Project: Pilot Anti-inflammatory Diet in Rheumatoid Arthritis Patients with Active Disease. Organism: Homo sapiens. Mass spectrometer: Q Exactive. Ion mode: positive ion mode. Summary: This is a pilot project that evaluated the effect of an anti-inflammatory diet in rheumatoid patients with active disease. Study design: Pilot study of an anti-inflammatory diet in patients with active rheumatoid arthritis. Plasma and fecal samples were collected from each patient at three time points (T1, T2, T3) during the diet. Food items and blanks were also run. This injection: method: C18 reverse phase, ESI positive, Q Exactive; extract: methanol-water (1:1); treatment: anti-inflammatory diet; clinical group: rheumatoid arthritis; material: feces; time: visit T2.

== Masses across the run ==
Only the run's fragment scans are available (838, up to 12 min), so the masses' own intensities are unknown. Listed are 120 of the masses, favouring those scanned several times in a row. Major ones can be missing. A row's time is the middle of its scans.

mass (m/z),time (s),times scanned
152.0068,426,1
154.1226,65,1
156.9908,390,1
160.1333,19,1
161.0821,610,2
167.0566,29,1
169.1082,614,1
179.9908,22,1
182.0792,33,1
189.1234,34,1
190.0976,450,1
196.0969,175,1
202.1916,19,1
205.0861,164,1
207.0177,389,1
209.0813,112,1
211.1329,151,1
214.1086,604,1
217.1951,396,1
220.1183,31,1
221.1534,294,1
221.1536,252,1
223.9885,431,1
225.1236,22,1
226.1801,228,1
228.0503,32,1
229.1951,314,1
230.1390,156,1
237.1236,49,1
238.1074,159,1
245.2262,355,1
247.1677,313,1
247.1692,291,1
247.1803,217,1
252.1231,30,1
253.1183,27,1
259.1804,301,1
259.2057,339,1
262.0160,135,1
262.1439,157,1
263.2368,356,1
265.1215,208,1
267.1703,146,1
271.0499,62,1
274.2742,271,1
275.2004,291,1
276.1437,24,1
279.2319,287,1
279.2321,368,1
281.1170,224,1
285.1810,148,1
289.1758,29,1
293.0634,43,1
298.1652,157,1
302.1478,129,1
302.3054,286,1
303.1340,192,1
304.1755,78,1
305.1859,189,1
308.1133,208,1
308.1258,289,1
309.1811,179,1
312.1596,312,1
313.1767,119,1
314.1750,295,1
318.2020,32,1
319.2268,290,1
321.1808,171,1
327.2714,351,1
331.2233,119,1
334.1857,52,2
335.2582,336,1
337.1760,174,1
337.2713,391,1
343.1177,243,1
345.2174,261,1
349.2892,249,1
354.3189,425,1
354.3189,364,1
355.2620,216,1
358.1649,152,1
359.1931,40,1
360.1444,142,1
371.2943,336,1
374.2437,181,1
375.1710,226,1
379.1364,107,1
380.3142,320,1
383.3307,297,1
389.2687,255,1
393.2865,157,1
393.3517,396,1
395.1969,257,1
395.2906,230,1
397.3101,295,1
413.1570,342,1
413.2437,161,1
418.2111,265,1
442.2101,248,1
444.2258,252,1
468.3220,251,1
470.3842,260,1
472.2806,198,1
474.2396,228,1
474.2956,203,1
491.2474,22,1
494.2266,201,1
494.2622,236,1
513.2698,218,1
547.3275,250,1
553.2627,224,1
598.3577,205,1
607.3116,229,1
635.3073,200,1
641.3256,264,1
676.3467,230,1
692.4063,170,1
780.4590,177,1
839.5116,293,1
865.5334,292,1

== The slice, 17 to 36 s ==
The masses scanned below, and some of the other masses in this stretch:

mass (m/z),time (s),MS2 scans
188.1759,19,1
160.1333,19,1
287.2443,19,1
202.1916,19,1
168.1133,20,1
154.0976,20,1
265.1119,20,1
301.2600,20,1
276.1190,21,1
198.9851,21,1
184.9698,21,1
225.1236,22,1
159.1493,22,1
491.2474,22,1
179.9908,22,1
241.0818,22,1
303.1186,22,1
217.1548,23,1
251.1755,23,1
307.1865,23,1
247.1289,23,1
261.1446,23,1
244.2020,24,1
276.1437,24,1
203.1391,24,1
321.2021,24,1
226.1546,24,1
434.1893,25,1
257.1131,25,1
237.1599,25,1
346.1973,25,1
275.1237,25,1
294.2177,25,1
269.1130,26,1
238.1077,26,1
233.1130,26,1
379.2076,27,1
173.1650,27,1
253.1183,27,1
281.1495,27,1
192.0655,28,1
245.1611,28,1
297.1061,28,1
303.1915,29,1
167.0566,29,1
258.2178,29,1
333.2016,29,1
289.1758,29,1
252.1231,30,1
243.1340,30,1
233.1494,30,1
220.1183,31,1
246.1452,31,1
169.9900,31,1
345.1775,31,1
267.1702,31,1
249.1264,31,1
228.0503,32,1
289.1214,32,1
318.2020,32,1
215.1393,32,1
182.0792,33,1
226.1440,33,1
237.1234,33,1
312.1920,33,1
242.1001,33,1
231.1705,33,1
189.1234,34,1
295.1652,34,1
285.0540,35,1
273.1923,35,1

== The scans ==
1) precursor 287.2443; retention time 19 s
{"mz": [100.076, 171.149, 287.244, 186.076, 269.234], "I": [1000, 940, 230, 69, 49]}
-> Likely N1,N12-Diacetylspermine, CC(=O)NCCCNCCCCNCCCNC(C)=O (C14H30N4O2, [M+H]+). Confidence 0.73.
Peak formulas, by exact mass:
m/z 100.076 C5H10NO+
m/z 171.149 C9H19N2O+
m/z 269.234 C14H29N4O+
m/z 287.244 precursor
Ranked candidates for C14H30N4O2 [M+H]+:
N1,N12-Diacetylspermine, CC(=O)NCCCNCCCCNCCCNC(C)=O 0.73
other 0.27

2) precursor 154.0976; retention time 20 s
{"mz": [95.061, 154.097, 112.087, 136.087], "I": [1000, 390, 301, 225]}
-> Likely N-Acetylhistamine, CC(=O)NCCc1c[nH]cn1 (C7H11N3O, [M+H]+). Confidence 0.88.
Peak formulas, by exact mass:
m/z 95.061 C5H7N2+
m/z 112.087 C5H10N3+
m/z 136.087 C7H10N3+
m/z 154.097 precursor
Ranked candidates for C7H11N3O [M+H]+:
N-Acetylhistamine, CC(=O)NCCc1c[nH]cn1 0.88
other 0.12

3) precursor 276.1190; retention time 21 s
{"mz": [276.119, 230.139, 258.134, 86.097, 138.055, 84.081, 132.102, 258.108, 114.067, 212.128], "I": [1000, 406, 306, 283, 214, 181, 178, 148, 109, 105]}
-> The ion is C10H18N3O6+. A better scan would help confirm this. Confidence 0.95.
Peak formulas, by exact mass:
m/z 84.081 C5H10N+
m/z 86.097 C5H12N+
m/z 114.067 C4H8N3O+
m/z 132.102 C6H14NO2+
m/z 138.055 C7H8NO2+
m/z 258.108 C10H16N3O5+
m/z 276.119 precursor

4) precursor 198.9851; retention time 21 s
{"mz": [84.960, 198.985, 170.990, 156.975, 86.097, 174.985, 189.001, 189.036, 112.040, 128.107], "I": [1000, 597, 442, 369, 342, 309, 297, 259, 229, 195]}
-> Likely calcium adduct ion: CaC5H7N2O2S+. Confidence 0.53.

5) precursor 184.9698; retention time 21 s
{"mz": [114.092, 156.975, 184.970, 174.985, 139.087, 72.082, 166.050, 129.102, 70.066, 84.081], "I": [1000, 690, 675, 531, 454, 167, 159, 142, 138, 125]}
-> Likely inorganic or metal-containing ion. A better scan would help confirm this. Confidence 0.78.

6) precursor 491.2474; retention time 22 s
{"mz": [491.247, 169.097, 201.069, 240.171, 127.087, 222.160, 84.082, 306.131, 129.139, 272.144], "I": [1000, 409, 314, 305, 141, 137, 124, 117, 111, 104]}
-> Low-mass fragments fit 129.139 C7H17N2+, 127.087 C6H11N2O+, 84.082 C5H10N+. Tentative formulas, best first: C28H35N4O2S+ 0.14. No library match.

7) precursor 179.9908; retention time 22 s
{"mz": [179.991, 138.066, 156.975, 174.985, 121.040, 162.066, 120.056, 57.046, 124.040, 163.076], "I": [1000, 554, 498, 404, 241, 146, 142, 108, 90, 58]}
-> No confident formula. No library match.

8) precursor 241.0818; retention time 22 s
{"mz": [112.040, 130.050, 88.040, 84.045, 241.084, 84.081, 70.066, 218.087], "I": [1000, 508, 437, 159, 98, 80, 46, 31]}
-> Ion C10H13N2O5+, likely [M+H]+ of C10H12N2O5; structure open. Confidence 0.83.
Peak formulas, by exact mass:
m/z 70.066 C4H8N+
m/z 84.045 C4H6NO+
m/z 84.081 C5H10N+
m/z 88.040 C3H6NO2+
m/z 112.040 C5H6NO2+
m/z 130.050 C5H8NO3+
m/z 241.084 precursor
Ranked candidates for C10H12N2O5 [M+H]+:
2-acetamido-3-(3-hydroxy-4-oxo-1-pyridinyl)propanoic acid, CC(=O)NC(Cn1ccc(=O)c(O)c1)C(=O)O (in silico) 0.20
other 0.80

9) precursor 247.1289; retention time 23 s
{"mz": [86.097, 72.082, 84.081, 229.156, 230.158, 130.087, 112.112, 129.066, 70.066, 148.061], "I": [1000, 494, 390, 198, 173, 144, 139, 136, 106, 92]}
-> [M+H]+ of C10H18N2O5; a weak lead is Val-Glu, CC(C)C(N)C(=O)NC(CCC(=O)O)C(=O)O or something close to it. A better scan would help confirm this. Confidence 0.68.
Peak formulas, by exact mass:
m/z 70.066 C4H8N+
m/z 72.082 C4H10N+
m/z 84.081 C5H10N+
m/z 86.097 C5H12N+
m/z 112.112 C7H14N+
m/z 129.066 C5H9N2O2+
m/z 130.087 C6H12NO2+
m/z 148.061 C5H10NO4+

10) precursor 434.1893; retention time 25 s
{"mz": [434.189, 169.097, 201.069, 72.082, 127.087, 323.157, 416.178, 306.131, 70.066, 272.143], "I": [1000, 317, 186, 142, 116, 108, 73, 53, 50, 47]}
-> Ion C17H32N5O4S2+, likely [M+H]+ of C17H31N5O4S2; structure open. Confidence 0.87. Likely class: Carboxylic acids and derivatives.
Peak formulas, by exact mass:
m/z 70.066 C4H8N+
m/z 72.082 C4H10N+
m/z 127.087 C6H11N2O+
m/z 169.097 C8H13N2O2+
m/z 272.143 C12H22N3O2S+
m/z 306.131 C12H24N3O2S2+
m/z 323.157 C12H27N4O2S2+
m/z 416.178 C17H30N5O3S2+
m/z 434.189 precursor

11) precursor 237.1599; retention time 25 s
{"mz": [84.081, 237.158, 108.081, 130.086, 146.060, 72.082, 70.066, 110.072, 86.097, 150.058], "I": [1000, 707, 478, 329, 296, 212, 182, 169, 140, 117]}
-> Low-mass fragments fit 130.086 C6H12NO2+, 108.081 C7H10N+, 86.097 C5H12N+, 84.081 C5H10N+, 72.082 C4H10N+, 70.066 C4H8N+. Tentative formulas, best first: C13H21N2O2+ 0.50. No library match.

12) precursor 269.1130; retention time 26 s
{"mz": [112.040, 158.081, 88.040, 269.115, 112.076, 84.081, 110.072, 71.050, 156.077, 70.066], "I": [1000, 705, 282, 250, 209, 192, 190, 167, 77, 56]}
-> Ion C12H17N2O5+, likely [M+H]+ of C12H16N2O5; structure open. Confidence 0.78.
Peak formulas, by exact mass:
m/z 70.066 C4H8N+
m/z 71.050 C4H7O+
m/z 84.081 C5H10N+
m/z 88.040 C3H6NO2+
m/z 112.040 C5H6NO2+
m/z 112.076 C6H10NO+
m/z 158.081 C7H12NO3+
m/z 269.115 precursor
Ranked candidates for C12H16N2O5 [M+H]+:
CCCC(=O)NC(Cn1ccc(=O)c(O)c1)C(=O)O (in silico) 0.14
other 0.86

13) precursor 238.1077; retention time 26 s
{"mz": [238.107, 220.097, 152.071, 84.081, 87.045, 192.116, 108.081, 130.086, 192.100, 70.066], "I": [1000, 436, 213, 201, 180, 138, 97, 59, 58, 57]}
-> The ion is C12H16NO4+. Confidence 0.98.
Peak formulas, by exact mass:
m/z 70.066 C4H8N+
m/z 84.081 C5H10N+
m/z 87.045 C4H7O2+
m/z 108.081 C7H10N+
m/z 130.086 C6H12NO2+
m/z 152.071 C8H10NO2+
m/z 220.097 C12H14NO3+
m/z 238.107 precursor

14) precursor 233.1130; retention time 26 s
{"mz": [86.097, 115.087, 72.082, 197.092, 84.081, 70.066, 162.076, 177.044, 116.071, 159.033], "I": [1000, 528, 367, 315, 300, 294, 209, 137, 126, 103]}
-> Ion C9H17N2O5+, likely [M+H]+ of C9H16N2O5; structure open. Confidence 0.94.
Peak formulas, by exact mass:
m/z 70.066 C4H8N+
m/z 72.082 C4H10N+
m/z 84.081 C5H10N+
m/z 86.097 C5H12N+
m/z 115.087 C5H11N2O+
m/z 116.071 C5H10NO2+
m/z 162.076 C6H12NO4+
m/z 197.092 C9H13N2O3+

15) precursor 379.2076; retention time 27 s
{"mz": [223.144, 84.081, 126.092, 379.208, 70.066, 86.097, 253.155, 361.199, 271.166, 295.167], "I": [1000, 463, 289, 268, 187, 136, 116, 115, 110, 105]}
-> Tentative formulas, best first: C16H31N2O8+ 0.85. If right, neutral C16H30N2O8, [M+H]+. Under C16H31N2O8+: fragment formulas: 361.199 C16H29N2O7+, 271.166 C13H23N2O4+, 253.155 C13H21N2O3+, 126.092 C7H12NO+, 86.097 C5H12N+, 84.081 C5H10N+, 70.066 C4H8N+. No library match.

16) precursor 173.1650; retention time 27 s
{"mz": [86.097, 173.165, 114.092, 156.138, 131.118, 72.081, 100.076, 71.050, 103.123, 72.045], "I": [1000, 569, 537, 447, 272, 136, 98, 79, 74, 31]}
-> Ion C9H21N2O+, likely [M+H]+ of C9H20N2O; structure open. Confidence 1.00.
Peak formulas, by exact mass:
m/z 71.050 C4H7O+
m/z 72.081 C4H10N+
m/z 86.097 C5H12N+
m/z 100.076 C5H10NO+
m/z 103.123 C5H15N2+
m/z 114.092 C6H12NO+
m/z 131.118 C6H15N2O+
m/z 156.138 C9H18NO+
m/z 173.165 precursor
Ranked candidates for C9H20N2O [M+H]+:
N-(5-aminopentyl)butanamide, CCCC(=O)NCCCCCN (in silico) 0.10
N-(5-aminopentyl)-2-methylpropanamide, CC(C)C(=O)NCCCCCN 0.09
other 0.81

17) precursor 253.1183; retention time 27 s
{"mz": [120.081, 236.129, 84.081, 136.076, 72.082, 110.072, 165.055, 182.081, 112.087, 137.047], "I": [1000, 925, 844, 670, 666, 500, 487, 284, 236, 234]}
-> Low-mass fragments fit 136.076 C8H10NO+, 120.081 C8H10N+, 112.087 C5H10N3+, 110.072 C5H8N3+, 84.081 C5H10N+, 72.082 C4H10N+. No confident formula. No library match.

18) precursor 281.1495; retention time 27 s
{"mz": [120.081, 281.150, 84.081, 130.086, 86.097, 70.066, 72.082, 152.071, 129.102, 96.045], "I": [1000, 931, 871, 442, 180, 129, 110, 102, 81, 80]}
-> The ion is C14H21N2O4+. Confidence 0.95.
Peak formulas, by exact mass:
m/z 70.066 C4H8N+
m/z 72.082 C4H10N+
m/z 84.081 C5H10N+
m/z 86.097 C5H12N+
m/z 96.045 C5H6NO+
m/z 120.081 C8H10N+
m/z 129.102 C6H13N2O+
m/z 130.086 C6H12NO2+
m/z 152.071 C8H10NO2+
m/z 281.150 precursor

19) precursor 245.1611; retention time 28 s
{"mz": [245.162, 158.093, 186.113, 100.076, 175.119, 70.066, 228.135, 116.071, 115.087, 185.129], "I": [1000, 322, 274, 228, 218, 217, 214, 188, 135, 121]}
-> Tentative: C4:0 N-Acyl Arginine (C10H20N4O3, [M+H]+), CCCC(=O)NC(CCCN=C(N)N)C(=O)O, or a close isomer.
Peak formulas, by exact mass:
m/z 70.066 C4H8N+
m/z 100.076 C5H10NO+
m/z 115.087 C5H11N2O+
m/z 116.071 C5H10NO2+
m/z 158.093 C6H12N3O2+
m/z 175.119 C6H15N4O2+
m/z 185.129 C9H17N2O2+
m/z 186.113 C9H16NO3+
m/z 228.135 C10H18N3O3+
m/z 245.162 precursor

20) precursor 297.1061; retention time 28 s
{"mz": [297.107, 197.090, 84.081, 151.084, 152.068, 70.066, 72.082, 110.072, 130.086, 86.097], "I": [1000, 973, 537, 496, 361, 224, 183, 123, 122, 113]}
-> Ion C11H18N2NaO6+, likely [M+Na]+ of C11H18N2O6; structure open. Confidence 0.88.
Peak formulas, by exact mass:
m/z 70.066 C4H8N+
m/z 72.082 C4H10N+
m/z 84.081 C5H10N+
m/z 86.097 C5H12N+
m/z 130.086 C6H12NO2+
m/z 151.084 C6H12N2NaO+
m/z 152.068 C6H11NNaO2+
m/z 197.090 C7H14N2NaO3+
m/z 297.107 precursor
Ranked candidates for C11H18N2O6 [M+Na]+:
CC(=O)NCCCC(NC(=O)CCC(=O)O)C(=O)O (in silico) 0.12
other 0.88

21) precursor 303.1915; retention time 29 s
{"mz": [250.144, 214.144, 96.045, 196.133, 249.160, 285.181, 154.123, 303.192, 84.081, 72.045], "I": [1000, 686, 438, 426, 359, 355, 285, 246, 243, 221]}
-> The ion is C14H27N2O5+. Confidence 0.98.
Peak formulas, by exact mass:
m/z 72.045 C3H6NO+
m/z 84.081 C5H10N+
m/z 96.045 C5H6NO+
m/z 154.123 C9H16NO+
m/z 196.133 C11H18NO2+
m/z 214.144 C11H20NO3+
m/z 249.160 C14H21N2O2+
m/z 250.144 C14H20NO3+
m/z 285.181 C14H25N2O4+
m/z 303.192 precursor

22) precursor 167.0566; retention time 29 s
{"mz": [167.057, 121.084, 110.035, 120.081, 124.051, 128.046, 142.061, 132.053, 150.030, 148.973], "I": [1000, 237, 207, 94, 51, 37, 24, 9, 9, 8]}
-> The ion is C6H7N4O2+.

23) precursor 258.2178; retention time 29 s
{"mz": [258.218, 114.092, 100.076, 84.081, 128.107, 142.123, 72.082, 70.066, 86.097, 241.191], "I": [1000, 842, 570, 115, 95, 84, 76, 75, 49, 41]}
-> Ion C13H28N3O2+, likely [M+H]+ of C13H27N3O2; structure open. Confidence 0.96.
Peak formulas, by exact mass:
m/z 70.066 C4H8N+
m/z 72.082 C4H10N+
m/z 84.081 C5H10N+
m/z 86.097 C5H12N+
m/z 100.076 C5H10NO+
m/z 114.092 C6H12NO+
m/z 128.107 C7H14NO+
m/z 142.123 C8H16NO+
m/z 241.191 C13H25N2O2+
m/z 258.218 precursor
Ranked candidates for C13H27N3O2 [M+H]+:
N-[4-[3-(propanoylamino)propylamino]butyl]propanamide, CCC(=O)NCCCCNCCCNC(=O)CC 0.26
other 0.74

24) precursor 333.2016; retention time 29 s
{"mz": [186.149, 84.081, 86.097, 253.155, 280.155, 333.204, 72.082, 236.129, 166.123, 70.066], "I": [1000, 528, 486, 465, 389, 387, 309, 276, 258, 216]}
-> Best ion formula, uncertain: C15H29N2O6+. Confidence 0.63.
Peak formulas, by exact mass:
m/z 70.066 C4H8N+
m/z 72.082 C4H10N+
m/z 84.081 C5H10N+
m/z 86.097 C5H12N+
m/z 166.123 C10H16NO+
m/z 186.149 C10H20NO2+
m/z 236.129 C13H18NO3+
m/z 253.155 C13H21N2O3+
m/z 280.155 C15H22NO4+
m/z 333.204 precursor

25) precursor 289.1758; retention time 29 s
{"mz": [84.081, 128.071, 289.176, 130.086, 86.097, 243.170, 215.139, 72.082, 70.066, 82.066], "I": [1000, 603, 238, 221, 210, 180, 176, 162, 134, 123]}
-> Ion C13H25N2O5+, likely [M+H]+ of C13H24N2O5; structure open. Confidence 0.92.
Peak formulas, by exact mass:
m/z 70.066 C4H8N+
m/z 72.082 C4H10N+
m/z 82.066 C5H8N+
m/z 84.081 C5H10N+
m/z 86.097 C5H12N+
m/z 128.071 C6H10NO2+
m/z 130.086 C6H12NO2+
m/z 215.139 C10H19N2O3+
m/z 243.170 C12H23N2O3+
m/z 289.176 precursor

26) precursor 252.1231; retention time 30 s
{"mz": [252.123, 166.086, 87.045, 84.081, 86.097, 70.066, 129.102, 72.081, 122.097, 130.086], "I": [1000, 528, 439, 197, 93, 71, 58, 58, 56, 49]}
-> The ion is C13H18NO4+. Confidence 0.99.
Peak formulas, by exact mass:
m/z 70.066 C4H8N+
m/z 72.081 C4H10N+
m/z 84.081 C5H10N+
m/z 86.097 C5H12N+
m/z 87.045 C4H7O2+
m/z 122.097 C8H12N+
m/z 130.086 C6H12NO2+
m/z 166.086 C9H12NO2+
m/z 252.123 precursor

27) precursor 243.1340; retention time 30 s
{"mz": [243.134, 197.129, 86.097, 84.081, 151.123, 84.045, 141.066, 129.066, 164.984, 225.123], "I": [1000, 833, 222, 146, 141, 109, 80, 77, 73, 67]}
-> Ion C11H19N2O4+, likely [M+H]+ of C11H18N2O4; structure open. Confidence 0.82.
Peak formulas, by exact mass:
m/z 84.045 C4H6NO+
m/z 84.081 C5H10N+
m/z 86.097 C5H12N+
m/z 129.066 C5H9N2O2+
m/z 141.066 C6H9N2O2+
m/z 151.123 C9H15N2+
m/z 197.129 C10H17N2O2+
m/z 225.123 C11H17N2O3+
m/z 243.134 precursor

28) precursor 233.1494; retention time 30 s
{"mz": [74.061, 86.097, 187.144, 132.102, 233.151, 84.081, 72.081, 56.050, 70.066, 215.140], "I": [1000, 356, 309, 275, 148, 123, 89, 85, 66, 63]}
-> Ion C10H21N2O4+, likely [M+H]+ of C10H20N2O4; structure open. Confidence 0.97.
Peak formulas, by exact mass:
m/z 56.050 C3H6N+
m/z 70.066 C4H8N+
m/z 72.081 C4H10N+
m/z 74.061 C3H8NO+
m/z 84.081 C5H10N+
m/z 86.097 C5H12N+
m/z 132.102 C6H14NO2+
m/z 187.144 C9H19N2O2+
m/z 215.140 C10H19N2O3+
m/z 233.151 precursor

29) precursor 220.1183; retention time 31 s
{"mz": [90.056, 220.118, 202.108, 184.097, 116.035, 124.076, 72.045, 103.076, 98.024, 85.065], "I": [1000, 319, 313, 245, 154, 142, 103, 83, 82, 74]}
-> Neutral formula C9H17NO5 ([M+H]+); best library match pantothenic acid, SMILES CC(C)(CO)C(O)C(=O)NCCC(=O)O.
Peak formulas, by exact mass:
m/z 72.045 C3H6NO+
m/z 85.065 C5H9O+
m/z 90.056 C3H8NO2+
m/z 98.024 C4H4NO2+
m/z 103.076 C5H11O2+
m/z 116.035 C4H6NO3+
m/z 124.076 C7H10NO+
m/z 184.097 C9H14NO3+
m/z 202.108 C9H16NO4+
m/z 220.118 precursor

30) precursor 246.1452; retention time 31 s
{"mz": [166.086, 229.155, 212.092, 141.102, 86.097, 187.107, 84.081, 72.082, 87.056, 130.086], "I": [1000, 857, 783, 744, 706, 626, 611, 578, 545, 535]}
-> Ion C10H20N3O4+, likely [M+H]+ of C10H19N3O4; structure open. Confidence 0.99.
Peak formulas, by exact mass:
m/z 72.082 C4H10N+
m/z 84.081 C5H10N+
m/z 86.097 C5H12N+
m/z 87.056 C3H7N2O+
m/z 130.086 C6H12NO2+
m/z 141.102 C7H13N2O+
m/z 166.086 C9H12NO2+
m/z 187.107 C8H15N2O3+

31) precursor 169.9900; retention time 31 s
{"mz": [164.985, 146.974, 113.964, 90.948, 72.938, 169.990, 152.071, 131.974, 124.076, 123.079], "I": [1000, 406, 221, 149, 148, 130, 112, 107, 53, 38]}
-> Likely inorganic or metal-containing ion. Confidence 0.80.

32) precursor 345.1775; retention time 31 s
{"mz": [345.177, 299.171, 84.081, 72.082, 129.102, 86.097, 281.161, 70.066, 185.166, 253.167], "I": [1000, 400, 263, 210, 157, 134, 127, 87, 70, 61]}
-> Best ion formula, uncertain: C14H25N4O6+. Confidence 0.72.
Peak formulas, by exact mass:
m/z 70.066 C4H8N+
m/z 72.082 C4H10N+
m/z 84.081 C5H10N+
m/z 86.097 C5H12N+
m/z 129.102 C6H13N2O+
m/z 185.166 C10H21N2O+
m/z 253.167 C12H21N4O2+
m/z 281.161 C13H21N4O3+
m/z 299.171 C13H23N4O4+
m/z 345.177 precursor

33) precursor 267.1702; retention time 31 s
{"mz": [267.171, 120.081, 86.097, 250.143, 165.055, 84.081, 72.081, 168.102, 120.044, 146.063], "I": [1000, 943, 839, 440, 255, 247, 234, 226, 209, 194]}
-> Ion C14H23N2O3+, likely [M+H]+ of C14H22N2O3; structure open. Confidence 0.82.
Peak formulas, by exact mass:
m/z 72.081 C4H10N+
m/z 84.081 C5H10N+
m/z 86.097 C5H12N+
m/z 120.044 C7H6NO+
m/z 120.081 C8H10N+
m/z 165.055 C9H9O3+
m/z 168.102 C9H14NO2+
m/z 267.171 precursor
Ranked candidates for C14H22N2O3 [M+H]+:
N-(5-aminopentyl)-3-(3,4-dihydroxyphenyl)propanamide, NCCCCCNC(=O)CCc1ccc(O)c(O)c1 0.36
6-amino-N-[2-(3,4-dihydroxyphenyl)ethyl]hexanamide, NCCCCCC(=O)NCCc1ccc(O)c(O)c1 0.06
NCCCCCNC(Cc1ccc(O)cc1)C(=O)O (in silico) 0.05
NCCCCCNC(=O)C(O)Cc1ccc(O)cc1 (in silico) 0.03
other 0.50

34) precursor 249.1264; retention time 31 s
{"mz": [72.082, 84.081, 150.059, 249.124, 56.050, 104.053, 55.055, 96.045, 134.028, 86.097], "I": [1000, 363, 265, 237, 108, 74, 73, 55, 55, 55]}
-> C10H20N2O3S, [M+H]+: OC(=O)C(CCSC)NC(=O)C(N)C(C)C or an isomer (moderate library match).
Peak formulas, by exact mass:
m/z 55.055 C4H7+
m/z 56.050 C3H6N+
m/z 72.082 C4H10N+
m/z 84.081 C5H10N+
m/z 86.097 C5H12N+
m/z 104.053 C4H10NS+
m/z 150.059 C5H12NO2S+

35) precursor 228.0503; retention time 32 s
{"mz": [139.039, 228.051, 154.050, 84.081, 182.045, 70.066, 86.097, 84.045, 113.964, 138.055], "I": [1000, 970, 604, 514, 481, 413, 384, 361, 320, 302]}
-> Ion C9H10NO6+, likely [M+H]+ of C9H9NO6; structure open. Confidence 0.71.
Peak formulas, by exact mass:
m/z 84.045 C4H6NO+
m/z 138.055 C7H8NO2+
m/z 139.039 C7H7O3+
m/z 154.050 C7H8NO3+
m/z 182.045 C8H8NO4+
m/z 228.051 precursor

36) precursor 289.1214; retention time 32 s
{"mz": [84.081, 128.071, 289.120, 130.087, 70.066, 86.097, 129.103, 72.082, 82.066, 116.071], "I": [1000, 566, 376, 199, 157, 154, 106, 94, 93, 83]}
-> Low-mass fragments fit 130.087 C6H12NO2+, 128.071 C6H10NO2+, 116.071 C5H10NO2+, 86.097 C5H12N+, 84.081 C5H10N+, 70.066 C4H8N+. Tentative formulas, best first: C12H21N2O4S+ 0.45. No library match.

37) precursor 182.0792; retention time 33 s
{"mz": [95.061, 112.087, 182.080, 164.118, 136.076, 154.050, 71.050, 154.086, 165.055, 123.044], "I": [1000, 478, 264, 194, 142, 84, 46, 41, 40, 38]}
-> Low-mass fragments fit 112.087 C5H10N3+. No confident formula. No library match.

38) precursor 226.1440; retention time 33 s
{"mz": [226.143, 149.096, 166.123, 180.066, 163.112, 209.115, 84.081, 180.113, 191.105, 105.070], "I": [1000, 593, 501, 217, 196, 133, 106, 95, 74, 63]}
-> Mass differences fit C2H4O2 to 166.123. Low-mass fragments fit 166.123 C10H16NO+, 163.112 C11H15O+, 149.096 C10H13O+, 105.070 C8H9+, 84.081 C5H10N+. No confident formula. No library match.

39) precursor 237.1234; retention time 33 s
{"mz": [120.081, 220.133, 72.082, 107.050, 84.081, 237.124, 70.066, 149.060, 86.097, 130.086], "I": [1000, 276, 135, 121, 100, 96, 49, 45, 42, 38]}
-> Ion C12H17N2O3+, likely [M+H]+ of C12H16N2O3; structure open. Confidence 0.96.
Peak formulas, by exact mass:
m/z 70.066 C4H8N+
m/z 72.082 C4H10N+
m/z 84.081 C5H10N+
m/z 86.097 C5H12N+
m/z 107.050 C7H7O+
m/z 120.081 C8H10N+
m/z 149.060 C9H9O2+
m/z 237.124 precursor

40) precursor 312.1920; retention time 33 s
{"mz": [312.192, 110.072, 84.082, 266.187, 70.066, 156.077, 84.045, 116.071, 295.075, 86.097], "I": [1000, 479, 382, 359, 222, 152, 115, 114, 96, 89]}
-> Ion C15H26N3O4+, likely [M+H]+ of C15H25N3O4; structure open. Confidence 0.89.
Peak formulas, by exact mass:
m/z 70.066 C4H8N+
m/z 84.045 C4H6NO+
m/z 84.082 C5H10N+
m/z 86.097 C5H12N+
m/z 110.072 C5H8N3+
m/z 116.071 C5H10NO2+
m/z 156.077 C6H10N3O2+
m/z 266.187 C14H24N3O2+
m/z 312.192 precursor

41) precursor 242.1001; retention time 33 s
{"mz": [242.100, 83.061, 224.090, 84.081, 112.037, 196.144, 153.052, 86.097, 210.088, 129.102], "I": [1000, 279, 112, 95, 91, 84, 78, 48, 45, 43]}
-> Appears at about the same time as scan 29, and together they fit one molecule, C9H17NO5, as [M+H]+ there and [M+Na]+ here. That would make the ion C9H17NNaO5+.

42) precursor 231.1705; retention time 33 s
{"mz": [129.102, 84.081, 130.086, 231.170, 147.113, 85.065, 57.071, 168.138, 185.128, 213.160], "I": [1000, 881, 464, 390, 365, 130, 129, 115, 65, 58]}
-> Ion C11H23N2O3+, likely [M+H]+ of C11H22N2O3; structure open. Confidence 0.99.
Peak formulas, by exact mass:
m/z 57.071 C4H9+
m/z 84.081 C5H10N+
m/z 85.065 C5H9O+
m/z 129.102 C6H13N2O+
m/z 130.086 C6H12NO2+
m/z 147.113 C6H15N2O2+
m/z 168.138 C10H18NO+
m/z 185.128 C9H17N2O2+
m/z 213.160 C11H21N2O2+
m/z 231.170 precursor
Ranked candidates for C11H22N2O3 [M+H]+:
6-amino-2-(3-methylbutanoylamino)hexanoic acid, CC(C)CC(=O)NC(CCCCN)C(=O)O 0.12
Lys-C5:0, CCCCC(=O)NC(CCCCN)C(=O)O (in silico) 0.12
2-amino-6-(pentanoylamino)hexanoic acid, CCCCC(=O)NCCCCC(N)C(=O)O (in silico) 0.03
other 0.73

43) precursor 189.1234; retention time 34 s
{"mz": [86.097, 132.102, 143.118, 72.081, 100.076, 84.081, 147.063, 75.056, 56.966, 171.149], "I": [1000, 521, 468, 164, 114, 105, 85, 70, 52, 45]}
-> Ion C8H17N2O3+, likely [M+H]+ of C8H16N2O3; structure open. Confidence 0.97.
Peak formulas, by exact mass:
m/z 72.081 C4H10N+
m/z 75.056 C2H7N2O+
m/z 84.081 C5H10N+
m/z 86.097 C5H12N+
m/z 100.076 C5H10NO+
m/z 132.102 C6H14NO2+
m/z 143.118 C7H15N2O+
Ranked candidates for C8H16N2O3 [M+H]+:
Gly-Ile, CCC(C)C(NC(=O)CN)C(=O)O 0.14
Gly-Leu, CC(C)CC(NC(=O)CN)C(=O)O 0.07
other 0.79

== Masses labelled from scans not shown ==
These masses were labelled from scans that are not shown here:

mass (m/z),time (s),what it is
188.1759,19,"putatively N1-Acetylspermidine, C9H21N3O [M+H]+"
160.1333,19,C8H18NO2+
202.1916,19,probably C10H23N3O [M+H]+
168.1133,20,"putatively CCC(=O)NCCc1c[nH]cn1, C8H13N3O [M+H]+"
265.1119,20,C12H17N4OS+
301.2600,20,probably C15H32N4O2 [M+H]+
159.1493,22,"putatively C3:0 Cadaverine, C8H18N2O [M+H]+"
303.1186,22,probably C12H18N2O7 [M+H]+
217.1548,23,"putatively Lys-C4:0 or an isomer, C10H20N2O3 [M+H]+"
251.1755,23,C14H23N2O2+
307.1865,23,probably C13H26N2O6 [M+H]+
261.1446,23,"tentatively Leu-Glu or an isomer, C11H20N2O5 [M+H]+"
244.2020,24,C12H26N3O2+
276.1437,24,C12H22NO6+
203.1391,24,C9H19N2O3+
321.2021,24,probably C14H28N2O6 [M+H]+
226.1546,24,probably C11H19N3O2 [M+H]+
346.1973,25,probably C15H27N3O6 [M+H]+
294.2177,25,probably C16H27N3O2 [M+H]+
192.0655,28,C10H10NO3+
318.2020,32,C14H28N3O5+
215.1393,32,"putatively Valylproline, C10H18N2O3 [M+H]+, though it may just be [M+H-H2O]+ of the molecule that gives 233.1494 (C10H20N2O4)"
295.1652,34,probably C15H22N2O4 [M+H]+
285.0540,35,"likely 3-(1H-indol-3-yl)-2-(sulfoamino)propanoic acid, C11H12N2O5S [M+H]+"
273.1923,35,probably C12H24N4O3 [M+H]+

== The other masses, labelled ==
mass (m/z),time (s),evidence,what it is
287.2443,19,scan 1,"likely N1,N12-Diacetylspermine, C14H30N4O2 [M+H]+"
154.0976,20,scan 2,"likely N-Acetylhistamine, C7H11N3O [M+H]+"
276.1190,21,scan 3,probably C10H18N3O6+
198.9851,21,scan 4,probably a calcium adduct ion
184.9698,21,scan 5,probably an inorganic or metal-containing ion
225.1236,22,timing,probably [M+H-2H2O]+ of the molecule that gives 261.1446 (tentatively Leu-Glu or an isomer)
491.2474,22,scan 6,unlabelled
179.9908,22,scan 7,unlabelled
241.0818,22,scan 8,probably C10H12N2O5 [M+H]+
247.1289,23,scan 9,"tentatively Val-Glu or an isomer, C10H18N2O5 [M+H]+"
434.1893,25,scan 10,probably C17H31N5O4S2 [M+H]+
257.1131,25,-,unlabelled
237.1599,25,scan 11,unlabelled
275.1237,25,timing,probably [M+H]+ of the molecule that gives 297.1061 (C11H18N2O6)
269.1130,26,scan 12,probably C12H16N2O5 [M+H]+
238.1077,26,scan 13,C12H16NO4+
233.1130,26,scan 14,probably C9H16N2O5 [M+H]+
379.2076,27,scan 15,unlabelled
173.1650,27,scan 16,probably C9H20N2O [M+H]+
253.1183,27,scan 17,unlabelled
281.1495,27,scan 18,C14H21N2O4+
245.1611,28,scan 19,"tentatively C4:0 N-Acyl Arginine or an isomer, C10H20N4O3 [M+H]+"
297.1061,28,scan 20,probably C11H18N2O6 [M+Na]+
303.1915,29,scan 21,C14H27N2O5+
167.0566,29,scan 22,probably C6H7N4O2+
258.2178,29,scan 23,probably C13H27N3O2 [M+H]+
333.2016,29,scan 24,tentatively C15H29N2O6+
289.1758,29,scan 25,probably C13H24N2O5 [M+H]+
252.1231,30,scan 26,C13H18NO4+
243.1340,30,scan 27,probably C11H18N2O4 [M+H]+
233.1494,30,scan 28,probably C10H20N2O4 [M+H]+
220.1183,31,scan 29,"putatively pantothenic acid, C9H17NO5 [M+H]+"
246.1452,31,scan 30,probably C10H19N3O4 [M+H]+
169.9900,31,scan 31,probably an inorganic or metal-containing ion
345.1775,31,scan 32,tentatively C14H25N4O6+
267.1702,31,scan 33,probably C14H22N2O3 [M+H]+
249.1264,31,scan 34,"tentatively CSCCC(NC(=O)C(N)C(C)C)C(=O)O or an isomer, C10H20N2O3S [M+H]+"
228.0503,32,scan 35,probably C9H9NO6 [M+H]+
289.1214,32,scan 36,unlabelled
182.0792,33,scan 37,unlabelled
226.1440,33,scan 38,unlabelled
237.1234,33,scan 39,probably C12H16N2O3 [M+H]+
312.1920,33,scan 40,probably C15H25N3O4 [M+H]+
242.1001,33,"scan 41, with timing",probably [M+Na]+ of the molecule that gives 220.1183 (putatively pantothenic acid)
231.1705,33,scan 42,probably C11H22N2O3 [M+H]+
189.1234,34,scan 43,probably C8H16N2O3 [M+H]+

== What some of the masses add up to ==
- At 23 s, 2 masses probably come from one molecule, tentatively Leu-Glu or an isomer (C11H20N2O5): 261.1446 [M+H]+ and 225.1236 [M+H-2H2O]+.
- At 28 s, 2 masses probably come from one molecule, C11H18N2O6: 297.1061 [M+Na]+ and 275.1237 [M+H]+.
- At 31 s, 2 masses probably come from one molecule, putatively pantothenic acid (C9H17NO5): 220.1183 [M+H]+ and 242.1001 [M+Na]+.